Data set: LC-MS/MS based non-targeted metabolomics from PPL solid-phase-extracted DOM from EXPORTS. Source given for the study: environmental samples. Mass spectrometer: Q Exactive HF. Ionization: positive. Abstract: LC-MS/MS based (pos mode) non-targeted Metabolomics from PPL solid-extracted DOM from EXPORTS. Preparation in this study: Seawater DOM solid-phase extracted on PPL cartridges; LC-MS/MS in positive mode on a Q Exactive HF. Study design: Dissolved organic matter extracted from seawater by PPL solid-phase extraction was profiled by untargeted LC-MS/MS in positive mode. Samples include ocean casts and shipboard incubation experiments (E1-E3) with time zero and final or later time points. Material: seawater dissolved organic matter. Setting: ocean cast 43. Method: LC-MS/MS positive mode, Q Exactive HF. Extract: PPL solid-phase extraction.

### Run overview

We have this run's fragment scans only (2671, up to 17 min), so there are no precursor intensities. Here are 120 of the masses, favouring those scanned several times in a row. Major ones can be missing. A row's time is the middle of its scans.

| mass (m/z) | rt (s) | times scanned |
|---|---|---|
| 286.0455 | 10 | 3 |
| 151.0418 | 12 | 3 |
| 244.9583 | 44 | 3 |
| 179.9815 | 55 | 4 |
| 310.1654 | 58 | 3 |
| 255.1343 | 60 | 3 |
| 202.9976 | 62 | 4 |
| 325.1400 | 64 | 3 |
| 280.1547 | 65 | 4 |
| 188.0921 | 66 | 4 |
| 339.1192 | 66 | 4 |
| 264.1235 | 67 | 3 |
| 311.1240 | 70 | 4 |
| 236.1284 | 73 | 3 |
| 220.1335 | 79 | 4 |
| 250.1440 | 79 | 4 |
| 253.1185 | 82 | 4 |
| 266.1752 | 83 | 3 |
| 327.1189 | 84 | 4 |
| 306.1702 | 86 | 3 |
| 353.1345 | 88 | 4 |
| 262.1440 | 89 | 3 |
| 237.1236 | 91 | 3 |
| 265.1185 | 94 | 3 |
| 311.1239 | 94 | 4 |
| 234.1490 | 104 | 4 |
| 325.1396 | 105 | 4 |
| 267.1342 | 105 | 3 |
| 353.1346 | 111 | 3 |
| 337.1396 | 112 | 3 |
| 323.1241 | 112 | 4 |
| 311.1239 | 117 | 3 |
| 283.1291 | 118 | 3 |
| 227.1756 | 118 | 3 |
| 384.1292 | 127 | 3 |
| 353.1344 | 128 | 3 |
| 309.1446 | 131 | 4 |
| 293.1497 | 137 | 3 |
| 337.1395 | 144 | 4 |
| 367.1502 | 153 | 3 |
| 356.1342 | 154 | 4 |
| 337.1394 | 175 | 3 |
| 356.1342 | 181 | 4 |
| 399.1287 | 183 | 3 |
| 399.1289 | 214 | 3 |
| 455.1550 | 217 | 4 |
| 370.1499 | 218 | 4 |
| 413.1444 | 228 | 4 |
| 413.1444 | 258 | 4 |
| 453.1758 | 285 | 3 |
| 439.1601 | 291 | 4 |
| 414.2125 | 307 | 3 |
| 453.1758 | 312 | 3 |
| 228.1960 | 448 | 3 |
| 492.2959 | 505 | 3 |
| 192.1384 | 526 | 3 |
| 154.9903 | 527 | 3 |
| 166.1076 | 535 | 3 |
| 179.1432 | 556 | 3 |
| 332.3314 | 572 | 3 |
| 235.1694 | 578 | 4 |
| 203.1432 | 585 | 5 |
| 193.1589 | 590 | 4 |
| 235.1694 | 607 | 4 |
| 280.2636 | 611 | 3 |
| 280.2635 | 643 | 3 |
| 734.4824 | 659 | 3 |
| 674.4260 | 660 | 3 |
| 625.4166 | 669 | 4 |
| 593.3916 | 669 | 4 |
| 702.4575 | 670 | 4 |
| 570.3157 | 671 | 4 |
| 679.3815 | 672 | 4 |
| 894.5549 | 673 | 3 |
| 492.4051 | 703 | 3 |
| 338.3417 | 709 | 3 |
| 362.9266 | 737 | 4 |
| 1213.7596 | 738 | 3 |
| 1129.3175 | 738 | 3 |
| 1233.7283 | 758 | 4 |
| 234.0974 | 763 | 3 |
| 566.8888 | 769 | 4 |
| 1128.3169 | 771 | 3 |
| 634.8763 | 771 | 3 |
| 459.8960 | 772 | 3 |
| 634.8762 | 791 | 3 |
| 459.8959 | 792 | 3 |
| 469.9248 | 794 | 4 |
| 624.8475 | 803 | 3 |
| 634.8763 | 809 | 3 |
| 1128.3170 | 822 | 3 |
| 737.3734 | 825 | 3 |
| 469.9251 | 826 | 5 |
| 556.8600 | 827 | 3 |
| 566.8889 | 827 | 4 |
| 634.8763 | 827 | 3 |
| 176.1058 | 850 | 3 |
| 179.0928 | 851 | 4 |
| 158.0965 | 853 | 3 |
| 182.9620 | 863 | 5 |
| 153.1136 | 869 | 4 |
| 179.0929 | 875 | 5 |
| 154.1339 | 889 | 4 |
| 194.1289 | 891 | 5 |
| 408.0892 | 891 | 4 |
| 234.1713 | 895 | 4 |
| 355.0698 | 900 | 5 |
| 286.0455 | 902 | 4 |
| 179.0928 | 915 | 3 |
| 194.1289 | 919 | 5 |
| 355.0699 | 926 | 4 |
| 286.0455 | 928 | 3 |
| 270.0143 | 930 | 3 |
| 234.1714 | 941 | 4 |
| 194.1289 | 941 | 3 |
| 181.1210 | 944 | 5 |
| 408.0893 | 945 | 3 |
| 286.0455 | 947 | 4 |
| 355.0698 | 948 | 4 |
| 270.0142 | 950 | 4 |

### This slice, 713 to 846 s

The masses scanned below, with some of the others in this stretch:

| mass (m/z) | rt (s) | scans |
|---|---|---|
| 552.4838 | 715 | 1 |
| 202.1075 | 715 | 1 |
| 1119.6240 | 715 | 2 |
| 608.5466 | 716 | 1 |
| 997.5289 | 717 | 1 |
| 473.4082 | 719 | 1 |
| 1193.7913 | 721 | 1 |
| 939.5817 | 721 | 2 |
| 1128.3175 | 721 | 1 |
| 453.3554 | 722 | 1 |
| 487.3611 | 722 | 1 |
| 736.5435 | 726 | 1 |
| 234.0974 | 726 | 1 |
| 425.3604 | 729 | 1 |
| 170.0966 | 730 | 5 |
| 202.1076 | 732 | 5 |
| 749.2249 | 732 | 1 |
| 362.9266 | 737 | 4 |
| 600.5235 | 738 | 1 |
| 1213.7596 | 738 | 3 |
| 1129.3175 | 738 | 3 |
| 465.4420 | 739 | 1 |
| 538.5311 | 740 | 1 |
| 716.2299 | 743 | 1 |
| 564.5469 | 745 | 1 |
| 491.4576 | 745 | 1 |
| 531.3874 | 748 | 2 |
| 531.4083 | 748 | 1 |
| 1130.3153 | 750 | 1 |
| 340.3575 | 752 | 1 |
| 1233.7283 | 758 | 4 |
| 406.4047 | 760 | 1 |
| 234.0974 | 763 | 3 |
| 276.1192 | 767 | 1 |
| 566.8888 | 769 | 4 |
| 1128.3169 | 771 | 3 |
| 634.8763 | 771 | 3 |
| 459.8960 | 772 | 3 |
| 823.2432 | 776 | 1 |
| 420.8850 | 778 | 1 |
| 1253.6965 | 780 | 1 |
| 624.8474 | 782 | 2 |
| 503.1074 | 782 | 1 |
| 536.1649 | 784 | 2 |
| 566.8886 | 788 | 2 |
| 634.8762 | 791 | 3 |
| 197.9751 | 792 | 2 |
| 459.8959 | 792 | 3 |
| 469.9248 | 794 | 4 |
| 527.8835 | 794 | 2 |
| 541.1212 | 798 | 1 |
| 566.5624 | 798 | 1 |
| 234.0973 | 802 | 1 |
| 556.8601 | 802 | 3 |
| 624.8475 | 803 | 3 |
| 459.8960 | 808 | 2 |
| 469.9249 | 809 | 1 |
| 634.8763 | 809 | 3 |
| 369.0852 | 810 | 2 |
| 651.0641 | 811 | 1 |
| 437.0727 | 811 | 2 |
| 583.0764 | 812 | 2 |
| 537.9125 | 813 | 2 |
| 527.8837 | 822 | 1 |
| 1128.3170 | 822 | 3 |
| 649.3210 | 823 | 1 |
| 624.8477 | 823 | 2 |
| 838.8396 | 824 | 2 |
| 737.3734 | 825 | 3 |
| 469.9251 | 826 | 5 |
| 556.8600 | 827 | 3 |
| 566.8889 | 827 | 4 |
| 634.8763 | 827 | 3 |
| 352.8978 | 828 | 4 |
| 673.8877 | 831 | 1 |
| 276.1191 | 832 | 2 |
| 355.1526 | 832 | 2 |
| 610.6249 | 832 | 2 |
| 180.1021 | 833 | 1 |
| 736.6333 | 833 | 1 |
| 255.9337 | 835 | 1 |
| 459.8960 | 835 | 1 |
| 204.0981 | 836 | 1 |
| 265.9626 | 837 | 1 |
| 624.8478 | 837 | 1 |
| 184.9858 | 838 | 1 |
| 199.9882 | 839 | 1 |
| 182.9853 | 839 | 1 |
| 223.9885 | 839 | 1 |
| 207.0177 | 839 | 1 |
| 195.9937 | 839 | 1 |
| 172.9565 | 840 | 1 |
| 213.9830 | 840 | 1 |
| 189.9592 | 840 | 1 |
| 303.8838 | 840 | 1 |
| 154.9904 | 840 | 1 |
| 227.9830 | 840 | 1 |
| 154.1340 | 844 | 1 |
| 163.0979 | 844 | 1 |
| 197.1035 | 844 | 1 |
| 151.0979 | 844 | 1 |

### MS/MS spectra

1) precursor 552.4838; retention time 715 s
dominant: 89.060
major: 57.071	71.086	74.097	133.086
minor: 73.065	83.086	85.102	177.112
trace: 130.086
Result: Composition C30H66NO7+; not identified further.
Annotated peaks:
57.071 C4H9+
71.086 C5H11+
73.065 C4H9O+
83.086 C6H11+
85.102 C6H13+

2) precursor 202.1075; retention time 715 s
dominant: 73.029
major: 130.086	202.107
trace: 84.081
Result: Composition C9H16NO4+; not identified further. Likely class: Carboxylic acids and derivatives.
Annotated peaks:
73.029 C3H5O2+
84.081 C5H10N+
130.086 C6H12NO2+ (C3H4O2 lost)
202.107 precursor

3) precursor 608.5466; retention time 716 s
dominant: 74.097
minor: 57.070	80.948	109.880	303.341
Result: Fragments with one fitting formula: 74.097 C4H12N+, 57.070 C4H9+.

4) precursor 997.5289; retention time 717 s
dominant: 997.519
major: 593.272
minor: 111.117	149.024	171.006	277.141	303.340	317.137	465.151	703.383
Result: Fragments with one fitting formula: 111.117 C8H15+.

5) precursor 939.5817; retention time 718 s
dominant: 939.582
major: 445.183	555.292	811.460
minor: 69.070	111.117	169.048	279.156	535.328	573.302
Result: Fragments with one fitting formula: 111.117 C8H15+, 69.070 C5H9+.

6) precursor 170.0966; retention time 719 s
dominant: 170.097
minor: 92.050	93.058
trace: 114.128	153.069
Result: Composition C12H12N+; not identified further. Likely class: Benzene and substituted derivatives.
Annotated peaks:
92.050 C6H6N+ (C6H6 lost)
93.058 C6H7N+•
170.097 precursor

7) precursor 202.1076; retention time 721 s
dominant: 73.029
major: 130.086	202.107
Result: Composition C9H16NO4+; not identified further.
Annotated peaks:
73.029 C3H5O2+
130.086 C6H12NO2+ (C3H4O2 lost)
202.107 precursor

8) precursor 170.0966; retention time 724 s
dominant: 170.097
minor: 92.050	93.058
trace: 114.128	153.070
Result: Composition C12H12N+; not identified further.
Annotated peaks:
92.050 C6H6N+ (C6H6 lost)
93.058 C6H7N+•
153.070 C12H9+ (NH3 lost)
170.097 precursor

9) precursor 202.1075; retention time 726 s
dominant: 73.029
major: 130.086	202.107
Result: Composition C9H16NO4+; not identified further.
Annotated peaks:
73.029 C3H5O2+
130.086 C6H12NO2+ (C3H4O2 lost)
202.107 precursor

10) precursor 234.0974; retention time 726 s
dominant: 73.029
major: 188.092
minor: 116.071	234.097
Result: Composition C9H16NO6+; not identified further.
Structure candidates for C9H15NO6 [M+H]+, most likely first:
2-[bis(2-formyloxyethyl)amino]ethyl formate, O=COCCN(CCOC=O)CCOC=O, p=0.42
3-[bis(2-formyloxyethyl)amino]propanoic acid, O=COCCN(CCOC=O)CCC(=O)O, p=0.05
3-[bis(2-carboxyethyl)amino]propanoic acid, O=C(O)CCN(CCC(=O)O)CCC(=O)O, p=0.04
none of these, p=0.49
Annotated peaks:
73.029 C3H5O2+
116.071 C5H10NO2+
188.092 C8H14NO4+ (CH2O2 lost)
234.097 precursor

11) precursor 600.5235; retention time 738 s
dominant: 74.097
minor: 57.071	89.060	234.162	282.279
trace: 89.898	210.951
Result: Fragments with one fitting formula: 89.060 C4H9O2+, 74.097 C4H12N+, 57.071 C4H9+.

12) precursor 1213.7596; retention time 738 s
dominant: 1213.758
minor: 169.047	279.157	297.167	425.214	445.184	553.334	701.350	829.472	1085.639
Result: Unknown.

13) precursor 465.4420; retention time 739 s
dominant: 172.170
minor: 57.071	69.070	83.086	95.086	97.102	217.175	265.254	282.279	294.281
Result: Formula candidates: C29H57N2O2+, score 0.69. If C29H57N2O2+: assigned product ions: 294.281 C19H36NO+, 282.279 C18H36NO+, 265.254 C18H33O+, 172.170 C10H22NO+, 97.102 C7H13+, 95.086 C7H11+, 83.086 C6H11+, 69.070 C5H9+, 57.071 C4H9+.

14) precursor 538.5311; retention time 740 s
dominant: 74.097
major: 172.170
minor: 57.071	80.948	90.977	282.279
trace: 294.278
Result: Fragments with one fitting formula: 172.170 C10H22NO+, 74.097 C4H12N+, 57.071 C4H9+. Formula candidates: C33H68N3O2+, score 0.26.

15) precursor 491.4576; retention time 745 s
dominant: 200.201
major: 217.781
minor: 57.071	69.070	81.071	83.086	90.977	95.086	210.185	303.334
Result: Fragments with one fitting formula: 95.086 C7H11+, 83.086 C6H11+, 69.070 C5H9+.

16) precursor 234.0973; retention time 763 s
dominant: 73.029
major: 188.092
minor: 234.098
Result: Composition C9H16NO6+; not identified further. Likely class: Carboxylic acids and derivatives.
Structure candidates for C9H15NO6 [M+H]+, most likely first:
2-[bis(2-formyloxyethyl)amino]ethyl formate, O=COCCN(CCOC=O)CCOC=O, p=0.42
3-[bis(2-formyloxyethyl)amino]propanoic acid, O=COCCN(CCOC=O)CCC(=O)O, p=0.05
3-[bis(2-carboxyethyl)amino]propanoic acid, O=C(O)CCN(CCC(=O)O)CCC(=O)O, p=0.04
none of these, p=0.49
Annotated peaks:
73.029 C3H5O2+
188.092 C8H14NO4+ (CH2O2 lost)
234.098 precursor

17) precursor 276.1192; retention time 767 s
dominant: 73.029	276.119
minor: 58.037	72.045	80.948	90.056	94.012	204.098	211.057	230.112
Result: Composition C10H18N3O6+; not identified further.
Annotated peaks:
72.045 C3H6NO+
73.029 C3H5O2+
90.056 C3H8NO2+
204.098 C7H14N3O4+ (C3H4O2 lost)
276.119 precursor

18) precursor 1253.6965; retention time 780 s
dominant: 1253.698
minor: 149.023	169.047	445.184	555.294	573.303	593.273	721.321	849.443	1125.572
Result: Fragments with one fitting formula: 149.023 C8H5O3+. Commonly read as 149.023 (phthalate), though other structures fit.

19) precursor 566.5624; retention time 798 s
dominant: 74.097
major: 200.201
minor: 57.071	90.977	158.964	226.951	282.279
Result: Fragments with one fitting formula: 74.097 C4H12N+. Formula candidates: C35H72N3O2+, score 0.25.

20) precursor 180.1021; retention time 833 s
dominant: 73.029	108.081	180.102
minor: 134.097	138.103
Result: Composition C10H14NO2+; not identified further.
Structure candidates for C10H13NO2 [M+H]+, most likely first:
3-hydroxy-N-(4-methylphenyl)propanamide, Cc1ccc(NC(=O)CCO)cc1, p=0.07
5-(3-hydroxypropionyl)-2,3-dihydro-1H-pyrrolizine, O=C(CCO)c1ccc2n1CCC2, p=0.03
none of these, p=0.90
Annotated peaks:
73.029 C3H5O2+
108.081 C7H10N+ (C3H4O2 lost)
134.097 C9H12N+ (CH2O2 lost)
180.102 precursor

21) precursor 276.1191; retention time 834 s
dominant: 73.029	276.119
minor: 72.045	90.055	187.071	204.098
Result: Composition C10H18N3O6+; not identified further.
Annotated peaks:
72.045 C3H6NO+
73.029 C3H5O2+
90.055 C3H8NO2+
187.071 C7H11N2O4+ (C3H7NO2 lost)
204.098 C7H14N3O4+ (C3H4O2 lost)
276.119 precursor

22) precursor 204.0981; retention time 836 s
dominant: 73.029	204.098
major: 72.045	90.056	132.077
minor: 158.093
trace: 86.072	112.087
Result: Best ion formula, uncertain: C7H14N3O4+.
Annotated peaks:
72.045 C3H6NO+
73.029 C3H5O2+
86.072 C3H8N3+
90.056 C3H8NO2+
112.087 C5H10N3+ (C2H4O4 lost)
132.077 C4H10N3O2+ (C3H4O2 lost)
158.093 C6H12N3O2+ (CH2O2 lost)
204.098 precursor

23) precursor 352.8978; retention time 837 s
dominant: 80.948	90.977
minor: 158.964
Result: Likely inorganic or metal-containing ion.

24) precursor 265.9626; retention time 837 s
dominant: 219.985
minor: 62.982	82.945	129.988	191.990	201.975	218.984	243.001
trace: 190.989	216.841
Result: Likely inorganic or metal-containing ion.

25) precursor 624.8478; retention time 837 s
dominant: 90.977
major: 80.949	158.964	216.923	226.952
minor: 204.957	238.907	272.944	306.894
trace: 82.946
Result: Likely inorganic or metal-containing ion.

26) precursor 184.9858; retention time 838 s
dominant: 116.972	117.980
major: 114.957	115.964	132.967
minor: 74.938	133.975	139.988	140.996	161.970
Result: Likely inorganic or metal-containing ion.

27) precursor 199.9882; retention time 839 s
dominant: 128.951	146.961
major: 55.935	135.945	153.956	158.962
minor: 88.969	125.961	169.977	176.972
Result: Likely inorganic or metal-containing ion.

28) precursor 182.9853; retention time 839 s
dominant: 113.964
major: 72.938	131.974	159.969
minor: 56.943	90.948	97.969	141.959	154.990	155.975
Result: Likely inorganic or metal-containing ion.

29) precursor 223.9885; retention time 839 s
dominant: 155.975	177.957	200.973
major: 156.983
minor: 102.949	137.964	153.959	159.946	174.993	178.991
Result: Likely inorganic or metal-containing ion.

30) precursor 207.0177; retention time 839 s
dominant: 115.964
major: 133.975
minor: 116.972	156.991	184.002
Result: Likely inorganic or metal-containing ion. A better scan would help confirm this.

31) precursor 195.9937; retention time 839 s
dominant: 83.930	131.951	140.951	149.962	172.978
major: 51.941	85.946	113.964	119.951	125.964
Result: Likely inorganic or metal-containing ion.

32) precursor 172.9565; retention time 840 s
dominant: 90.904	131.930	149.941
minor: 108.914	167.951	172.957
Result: Likely inorganic or metal-containing ion.

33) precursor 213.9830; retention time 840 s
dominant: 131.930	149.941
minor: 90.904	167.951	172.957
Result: Likely inorganic or metal-containing ion.

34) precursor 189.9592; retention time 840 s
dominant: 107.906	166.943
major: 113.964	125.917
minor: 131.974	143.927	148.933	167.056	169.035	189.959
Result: Likely inorganic or metal-containing ion.

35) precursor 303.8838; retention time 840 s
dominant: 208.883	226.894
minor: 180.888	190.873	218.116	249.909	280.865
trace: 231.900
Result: Likely inorganic or metal-containing ion.

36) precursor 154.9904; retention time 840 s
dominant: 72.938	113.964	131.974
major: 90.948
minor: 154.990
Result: Likely inorganic or metal-containing ion.

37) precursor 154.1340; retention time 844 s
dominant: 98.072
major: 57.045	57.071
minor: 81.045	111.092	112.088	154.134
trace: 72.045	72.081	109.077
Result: Ion C8H16N3+, likely [M+H]+ of C8H15N3; structure open.
Annotated peaks:
57.045 C2H5N2+ (C6H11N lost)
57.071 C4H9+ (C4H7N3 lost)
72.081 C4H10N+ (C4H6N2 lost)
81.045 C4H5N2+ (C4H11N lost)
98.072 C4H8N3+ (C4H8 lost)
109.077 C6H9N2+ (C2H7N lost)
111.092 C6H11N2+ (C2H5N lost)
112.088 C5H10N3+ (C3H6 lost)
154.134 precursor

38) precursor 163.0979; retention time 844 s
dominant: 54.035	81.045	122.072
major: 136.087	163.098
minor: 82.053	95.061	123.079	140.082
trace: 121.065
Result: Composition C8H11N4+; not identified further.
Annotated peaks:
54.035 C3H4N+
81.045 C4H5N2+ (C4H6N2 lost)
95.061 C5H7N2+ (C3H4N2 lost)
122.072 C6H8N3+ (C2H3N lost)
136.087 C7H10N3+ (HCN lost)
163.098 precursor

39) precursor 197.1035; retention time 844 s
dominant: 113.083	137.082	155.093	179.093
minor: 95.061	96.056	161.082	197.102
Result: Ion C8H13N4O2+, likely [M+H]+ of C8H12N4O2; structure open.
Annotated peaks:
95.061 C5H7N2+
96.056 C4H6N3+
113.083 C4H9N4+ (C4H4O2 lost)
137.082 C6H9N4+ (C2H4O2 lost)
155.093 C6H11N4O+ (C2H2O lost)
161.082 C8H9N4+ (2 H2O lost)
179.093 C8H11N4O+ (H2O lost)
197.102 precursor

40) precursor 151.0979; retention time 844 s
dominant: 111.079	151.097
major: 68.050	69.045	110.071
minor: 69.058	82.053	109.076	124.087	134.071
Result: Composition C7H11N4+; not identified further.
Annotated peaks:
68.050 C4H6N+ (C3H5N3 lost)
69.045 C3H5N2+ (C4H6N2 lost)
109.076 C6H9N2+ (CH2N2 lost)
110.071 C5H8N3+ (C2H3N lost)
124.087 C6H10N3+ (HCN lost)
151.097 precursor

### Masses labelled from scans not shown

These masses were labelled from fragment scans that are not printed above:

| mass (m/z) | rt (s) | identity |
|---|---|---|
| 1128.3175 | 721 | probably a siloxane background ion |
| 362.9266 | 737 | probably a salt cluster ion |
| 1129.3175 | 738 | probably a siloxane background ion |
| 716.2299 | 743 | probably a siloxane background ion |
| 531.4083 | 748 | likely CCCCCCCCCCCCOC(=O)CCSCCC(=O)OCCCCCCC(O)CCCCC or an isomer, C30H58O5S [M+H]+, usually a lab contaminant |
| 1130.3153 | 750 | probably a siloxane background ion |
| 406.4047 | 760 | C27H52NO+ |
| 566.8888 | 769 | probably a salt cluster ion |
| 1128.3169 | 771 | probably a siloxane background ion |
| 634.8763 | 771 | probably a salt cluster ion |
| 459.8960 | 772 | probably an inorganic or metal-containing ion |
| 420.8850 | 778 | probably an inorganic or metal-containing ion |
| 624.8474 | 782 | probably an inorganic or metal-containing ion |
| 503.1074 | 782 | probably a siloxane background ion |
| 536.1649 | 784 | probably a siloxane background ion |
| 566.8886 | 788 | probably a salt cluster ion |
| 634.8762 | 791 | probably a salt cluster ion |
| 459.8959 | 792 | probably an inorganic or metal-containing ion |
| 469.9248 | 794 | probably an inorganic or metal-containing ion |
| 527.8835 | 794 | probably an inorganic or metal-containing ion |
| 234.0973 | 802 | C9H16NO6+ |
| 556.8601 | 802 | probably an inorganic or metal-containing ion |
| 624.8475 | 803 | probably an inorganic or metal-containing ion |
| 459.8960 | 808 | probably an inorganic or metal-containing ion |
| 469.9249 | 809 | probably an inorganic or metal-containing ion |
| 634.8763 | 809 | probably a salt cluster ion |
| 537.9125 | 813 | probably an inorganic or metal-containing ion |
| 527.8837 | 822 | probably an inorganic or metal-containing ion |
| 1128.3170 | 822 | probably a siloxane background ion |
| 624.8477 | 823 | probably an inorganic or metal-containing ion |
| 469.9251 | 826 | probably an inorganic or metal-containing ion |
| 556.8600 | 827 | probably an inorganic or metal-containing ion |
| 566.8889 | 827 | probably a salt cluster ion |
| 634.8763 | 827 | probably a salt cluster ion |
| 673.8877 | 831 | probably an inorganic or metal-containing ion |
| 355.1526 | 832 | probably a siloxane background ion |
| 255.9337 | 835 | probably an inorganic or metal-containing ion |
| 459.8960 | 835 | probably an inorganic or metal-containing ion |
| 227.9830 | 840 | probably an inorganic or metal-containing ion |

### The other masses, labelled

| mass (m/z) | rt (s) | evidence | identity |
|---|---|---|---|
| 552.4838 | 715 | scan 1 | C30H66NO7+ |
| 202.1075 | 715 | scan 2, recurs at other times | C9H16NO4+ (perhaps background, or a peak's tail) |
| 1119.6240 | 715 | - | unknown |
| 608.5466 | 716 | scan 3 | unknown |
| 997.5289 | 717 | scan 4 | unknown |
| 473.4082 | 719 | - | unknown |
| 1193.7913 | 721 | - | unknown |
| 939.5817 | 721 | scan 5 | unknown |
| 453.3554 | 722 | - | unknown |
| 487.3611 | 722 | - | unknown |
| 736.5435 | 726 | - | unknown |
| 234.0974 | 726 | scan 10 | C9H16NO6+ |
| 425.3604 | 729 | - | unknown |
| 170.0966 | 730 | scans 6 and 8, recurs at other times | C12H12N+ (perhaps background, or a peak's tail) |
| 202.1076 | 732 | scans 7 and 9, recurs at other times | C9H16NO4+ (perhaps background, or a peak's tail) |
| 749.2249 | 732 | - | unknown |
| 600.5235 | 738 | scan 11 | unknown |
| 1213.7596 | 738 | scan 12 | unknown |
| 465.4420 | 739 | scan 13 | unknown |
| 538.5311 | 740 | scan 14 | unknown |
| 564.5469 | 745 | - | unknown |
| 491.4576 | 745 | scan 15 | unknown |
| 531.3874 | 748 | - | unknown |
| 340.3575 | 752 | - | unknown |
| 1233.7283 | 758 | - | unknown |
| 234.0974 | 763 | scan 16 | C9H16NO6+ |
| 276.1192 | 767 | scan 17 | C10H18N3O6+ |
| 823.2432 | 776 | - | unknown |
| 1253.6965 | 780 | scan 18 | unknown |
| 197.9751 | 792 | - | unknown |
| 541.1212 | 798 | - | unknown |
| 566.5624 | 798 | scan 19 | unknown |
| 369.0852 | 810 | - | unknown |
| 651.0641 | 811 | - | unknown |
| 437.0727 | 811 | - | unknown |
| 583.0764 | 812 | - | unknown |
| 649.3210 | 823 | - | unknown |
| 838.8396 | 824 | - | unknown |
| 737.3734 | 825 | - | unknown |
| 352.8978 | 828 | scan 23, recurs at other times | probably an inorganic or metal-containing ion (perhaps background, or a peak's tail) |
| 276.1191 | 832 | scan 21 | C10H18N3O6+ |
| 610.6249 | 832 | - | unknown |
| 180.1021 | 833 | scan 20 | C10H14NO2+ |
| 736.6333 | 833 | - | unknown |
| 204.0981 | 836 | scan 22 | tentatively C7H14N3O4+ |
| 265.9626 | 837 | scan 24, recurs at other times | probably an inorganic or metal-containing ion (perhaps background, or a peak's tail) |
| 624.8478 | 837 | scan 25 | probably an inorganic or metal-containing ion |
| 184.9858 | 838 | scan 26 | probably an inorganic or metal-containing ion |
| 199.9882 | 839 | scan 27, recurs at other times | probably an inorganic or metal-containing ion (perhaps background, or a peak's tail) |
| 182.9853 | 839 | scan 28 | probably an inorganic or metal-containing ion |
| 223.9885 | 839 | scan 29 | probably an inorganic or metal-containing ion |
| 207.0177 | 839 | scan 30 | probably an inorganic or metal-containing ion |
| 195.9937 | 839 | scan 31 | probably an inorganic or metal-containing ion |
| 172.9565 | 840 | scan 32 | probably an inorganic or metal-containing ion |
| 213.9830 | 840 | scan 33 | probably an inorganic or metal-containing ion |
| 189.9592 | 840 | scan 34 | probably an inorganic or metal-containing ion |
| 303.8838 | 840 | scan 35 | probably an inorganic or metal-containing ion |
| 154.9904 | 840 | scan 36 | probably an inorganic or metal-containing ion |
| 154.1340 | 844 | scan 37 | probably C8H15N3 [M+H]+ |
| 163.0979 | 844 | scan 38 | C8H11N4+ |
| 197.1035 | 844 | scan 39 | probably C8H12N4O2 [M+H]+ |
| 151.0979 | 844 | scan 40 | C7H11N4+ |